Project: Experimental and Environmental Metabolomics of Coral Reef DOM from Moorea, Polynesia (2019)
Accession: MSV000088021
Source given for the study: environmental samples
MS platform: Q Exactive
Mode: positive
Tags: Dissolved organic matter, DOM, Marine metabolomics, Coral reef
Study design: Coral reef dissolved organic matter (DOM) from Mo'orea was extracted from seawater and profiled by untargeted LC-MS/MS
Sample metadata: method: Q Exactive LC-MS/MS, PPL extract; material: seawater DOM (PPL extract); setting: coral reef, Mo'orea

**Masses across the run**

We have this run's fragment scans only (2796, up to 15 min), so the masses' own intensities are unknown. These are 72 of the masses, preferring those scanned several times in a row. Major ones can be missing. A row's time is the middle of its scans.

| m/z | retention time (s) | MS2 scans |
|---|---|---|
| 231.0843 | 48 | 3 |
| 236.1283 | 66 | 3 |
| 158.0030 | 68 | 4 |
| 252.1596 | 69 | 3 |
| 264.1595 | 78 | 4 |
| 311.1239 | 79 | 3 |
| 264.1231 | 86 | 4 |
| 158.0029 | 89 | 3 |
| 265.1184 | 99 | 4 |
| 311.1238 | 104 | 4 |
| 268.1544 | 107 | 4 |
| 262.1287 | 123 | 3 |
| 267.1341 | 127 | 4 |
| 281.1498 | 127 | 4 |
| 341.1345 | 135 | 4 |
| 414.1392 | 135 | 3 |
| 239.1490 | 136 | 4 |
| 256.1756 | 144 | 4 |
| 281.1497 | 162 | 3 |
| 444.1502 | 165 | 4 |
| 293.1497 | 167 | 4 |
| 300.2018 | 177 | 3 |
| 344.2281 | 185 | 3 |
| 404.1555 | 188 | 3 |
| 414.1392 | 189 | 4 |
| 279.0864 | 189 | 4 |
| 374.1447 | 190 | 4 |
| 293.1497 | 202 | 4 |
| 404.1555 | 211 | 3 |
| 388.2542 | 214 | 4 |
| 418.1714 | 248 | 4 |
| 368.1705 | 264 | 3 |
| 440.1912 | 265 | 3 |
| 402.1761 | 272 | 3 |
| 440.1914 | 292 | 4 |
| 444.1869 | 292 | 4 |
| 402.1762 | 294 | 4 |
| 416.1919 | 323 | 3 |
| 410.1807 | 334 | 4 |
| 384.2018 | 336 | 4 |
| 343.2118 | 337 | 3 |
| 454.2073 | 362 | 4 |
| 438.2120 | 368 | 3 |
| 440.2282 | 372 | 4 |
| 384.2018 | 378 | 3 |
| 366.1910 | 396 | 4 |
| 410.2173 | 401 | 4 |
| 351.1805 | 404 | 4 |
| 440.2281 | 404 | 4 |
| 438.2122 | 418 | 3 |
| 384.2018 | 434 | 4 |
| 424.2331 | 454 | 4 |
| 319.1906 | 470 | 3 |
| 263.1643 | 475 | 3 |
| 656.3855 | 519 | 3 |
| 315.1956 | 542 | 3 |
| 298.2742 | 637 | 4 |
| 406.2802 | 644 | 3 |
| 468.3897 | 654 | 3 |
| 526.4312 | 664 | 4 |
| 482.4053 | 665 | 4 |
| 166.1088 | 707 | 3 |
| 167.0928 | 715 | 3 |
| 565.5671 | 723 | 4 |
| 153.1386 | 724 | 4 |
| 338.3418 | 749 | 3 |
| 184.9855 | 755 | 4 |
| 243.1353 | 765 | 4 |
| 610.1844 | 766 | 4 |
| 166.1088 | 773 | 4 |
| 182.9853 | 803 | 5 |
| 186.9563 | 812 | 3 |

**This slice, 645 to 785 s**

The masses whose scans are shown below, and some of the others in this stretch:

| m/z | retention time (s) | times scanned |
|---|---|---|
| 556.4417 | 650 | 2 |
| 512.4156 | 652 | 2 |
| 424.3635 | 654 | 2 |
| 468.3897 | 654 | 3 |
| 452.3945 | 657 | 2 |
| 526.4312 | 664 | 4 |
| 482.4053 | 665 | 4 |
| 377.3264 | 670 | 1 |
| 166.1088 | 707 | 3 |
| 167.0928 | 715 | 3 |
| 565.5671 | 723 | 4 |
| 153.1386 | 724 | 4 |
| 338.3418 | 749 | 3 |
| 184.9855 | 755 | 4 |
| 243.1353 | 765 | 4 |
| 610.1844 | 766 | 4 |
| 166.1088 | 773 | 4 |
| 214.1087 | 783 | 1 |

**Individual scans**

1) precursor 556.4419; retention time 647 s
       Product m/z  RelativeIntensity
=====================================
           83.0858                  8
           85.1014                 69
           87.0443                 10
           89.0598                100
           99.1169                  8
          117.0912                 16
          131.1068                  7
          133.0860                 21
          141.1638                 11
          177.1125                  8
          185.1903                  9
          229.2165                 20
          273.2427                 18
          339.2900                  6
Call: Tentatively Octaethylene glycol monododecyl ether, CCCCCCCCCCCCOCCOCCOCCOCCOCCOCCOCCOCCO or a related isomer (C28H58O9, [M+NH4]+). Confidence 0.51. Likely class: Organooxygen compounds.
Fragment ions: 83.0858: C6H11+ | 85.1014: C6H13+ | 87.0443: C4H7O2+ | 89.0598: C4H9O2+ | 99.1169: C7H15+ | 117.0912: C6H13O2+ | 131.1068: C7H15O2+ | 133.0860: C6H13O3+ | 141.1638: C10H21+ | 177.1125: C8H17O4+ | 185.1903: C12H25O+ | 229.2165: C14H29O2+ | 273.2427: C16H33O3+

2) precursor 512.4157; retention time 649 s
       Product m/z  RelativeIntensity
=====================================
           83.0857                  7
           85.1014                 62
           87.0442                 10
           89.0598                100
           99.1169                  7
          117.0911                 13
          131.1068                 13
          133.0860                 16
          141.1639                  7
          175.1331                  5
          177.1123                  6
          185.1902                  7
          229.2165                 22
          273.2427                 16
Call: Tentatively Dodecylheptaglycol, CCCCCCCCCCCCOCCOCCOCCOCCOCCOCCOCCO or a related isomer (C26H54O8, [M+NH4]+). Confidence 0.51. Likely class: Organooxygen compounds.
Fragment ions: 83.0857: C6H11+ | 85.1014: C6H13+ | 87.0442: C4H7O2+ | 89.0598: C4H9O2+ | 99.1169: C7H15+ | 117.0911: C6H13O2+ | 131.1068: C7H15O2+ | 133.0860: C6H13O3+ | 141.1639: C10H21+ | 175.1331: C9H19O3+ | 177.1123: C8H17O4+ | 185.1902: C12H25O+ | 229.2165: C14H29O2+ | 273.2427: C16H33O3+

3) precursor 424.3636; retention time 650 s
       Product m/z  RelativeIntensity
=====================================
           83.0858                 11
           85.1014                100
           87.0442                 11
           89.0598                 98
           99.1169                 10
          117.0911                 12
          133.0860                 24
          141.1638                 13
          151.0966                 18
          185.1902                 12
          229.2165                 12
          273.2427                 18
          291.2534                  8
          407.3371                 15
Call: [M+NH4]+ of C22H46O6; probably Laureth-5, CCCCCCCCCCCCOCCOCCOCCOCCOCCO or a near isomer. Confidence 0.71. Likely class: Organooxygen compounds.
Fragment ions: 83.0858: C6H11+ | 85.1014: C6H13+ | 87.0442: C4H7O2+ | 99.1169: C7H15+ | 117.0911: C6H13O2+ | 141.1638: C10H21+ | 151.0966: C6H15O4+ | 185.1902: C12H25O+ | 229.2165: C14H29O2+ | 291.2534: C16H35O4+ | 407.3371: C22H47O6+ (loss of NH3)

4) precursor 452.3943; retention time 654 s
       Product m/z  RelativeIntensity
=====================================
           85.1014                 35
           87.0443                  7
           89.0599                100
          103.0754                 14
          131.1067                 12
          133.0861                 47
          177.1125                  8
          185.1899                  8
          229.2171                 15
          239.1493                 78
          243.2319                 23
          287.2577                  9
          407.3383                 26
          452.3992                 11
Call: Tentatively CCCCCCCCCCCCCCOCCOCCOCCOCCOCCO or a related isomer (C24H50O6, [M+NH4]+). Confidence 0.64. Likely class: Organooxygen compounds.
Fragment ions: 85.1014: C6H13+ | 87.0443: C4H7O2+ | 103.0754: C5H11O2+ | 131.1067: C7H15O2+ | 185.1899: C12H25O+ | 229.2171: C14H29O2+ | 239.1493: C10H23O6+ | 243.2319: C15H31O2+ | 407.3383: C22H47O6+ (loss of C2H7N) | 452.3992: C24H54NO6+ (precursor)

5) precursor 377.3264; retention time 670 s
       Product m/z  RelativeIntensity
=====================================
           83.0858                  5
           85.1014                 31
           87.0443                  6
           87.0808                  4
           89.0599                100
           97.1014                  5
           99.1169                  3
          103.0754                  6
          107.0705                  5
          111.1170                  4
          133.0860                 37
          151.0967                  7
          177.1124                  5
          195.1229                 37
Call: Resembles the [M+H]+ spectrum of Laureth-5 (CCCCCCCCCCCCOCCOCCOCCOCCOCCO, m/z 407.3367); the precursor differs by -CH2O. That gives C21H44O5 ([M+H]+). Treat the relationship as a lead only.
Fragment ions: 83.0858: C6H11+ | 85.1014: C6H13+ | 87.0443: C4H7O2+ | 87.0808: C5H11O+ | 97.1014: C7H13+ | 99.1169: C7H15+ | 103.0754: C5H11O2+ | 111.1170: C8H15+ | 151.0967: C6H15O4+ | 195.1229: C8H19O5+

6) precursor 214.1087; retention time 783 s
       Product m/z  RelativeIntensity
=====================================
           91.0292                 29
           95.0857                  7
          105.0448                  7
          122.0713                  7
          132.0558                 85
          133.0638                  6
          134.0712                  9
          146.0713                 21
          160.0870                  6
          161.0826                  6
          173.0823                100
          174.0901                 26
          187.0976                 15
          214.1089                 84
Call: Ion formula C11H12N5+; adduct and structure open. Confidence 1.00.
Fragment ions: 91.0292: C5H3N2+ | 105.0448: C6H5N2+ | 122.0713: C6H8N3+ (loss of C5H4N2) | 132.0558: C7H6N3+ (loss of C4H6N2) | 134.0712: C7H8N3+ (loss of C4H4N2) | 146.0713: C8H8N3+ (loss of C3H4N2) | 160.0870: C9H10N3+ (loss of C2H2N2) | 161.0826: C8H9N4+ (loss of C3H3N) | 173.0823: C9H9N4+ (loss of C2H3N) | 174.0901: C9H10N4+• | 187.0976: C10H11N4+ (loss of HCN) | 214.1089: C11H12N5+ (precursor)

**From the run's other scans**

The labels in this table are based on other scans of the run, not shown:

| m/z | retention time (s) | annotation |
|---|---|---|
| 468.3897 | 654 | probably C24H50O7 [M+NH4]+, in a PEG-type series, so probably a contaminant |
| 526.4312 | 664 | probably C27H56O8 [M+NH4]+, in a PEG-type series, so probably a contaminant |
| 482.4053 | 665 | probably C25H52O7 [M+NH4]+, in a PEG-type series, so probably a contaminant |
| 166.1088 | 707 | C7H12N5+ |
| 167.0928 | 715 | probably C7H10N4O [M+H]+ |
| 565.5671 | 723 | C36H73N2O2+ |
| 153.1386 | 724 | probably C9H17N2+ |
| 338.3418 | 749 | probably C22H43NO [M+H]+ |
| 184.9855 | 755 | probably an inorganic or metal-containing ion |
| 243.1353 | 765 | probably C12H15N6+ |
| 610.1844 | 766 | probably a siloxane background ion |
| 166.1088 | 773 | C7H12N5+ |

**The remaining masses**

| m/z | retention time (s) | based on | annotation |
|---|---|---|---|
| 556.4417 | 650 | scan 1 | tentatively Octaethylene glycol monododecyl ether or an isomer, C28H58O9 [M+NH4]+, usually a lab contaminant |
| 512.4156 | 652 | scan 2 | tentatively Dodecylheptaglycol or an isomer, C26H54O8 [M+NH4]+, usually a lab contaminant |
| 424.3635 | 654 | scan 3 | likely Laureth-5 or an isomer, C22H46O6 [M+NH4]+, usually a lab contaminant |
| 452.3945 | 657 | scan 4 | tentatively CCCCCCCCCCCCCCOCCOCCOCCOCCOCCO or an isomer, C24H50O6 [M+NH4]+, usually a lab contaminant |
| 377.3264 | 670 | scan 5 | probably C21H44O5 [M+H]+ |
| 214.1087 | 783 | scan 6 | C11H12N5+ |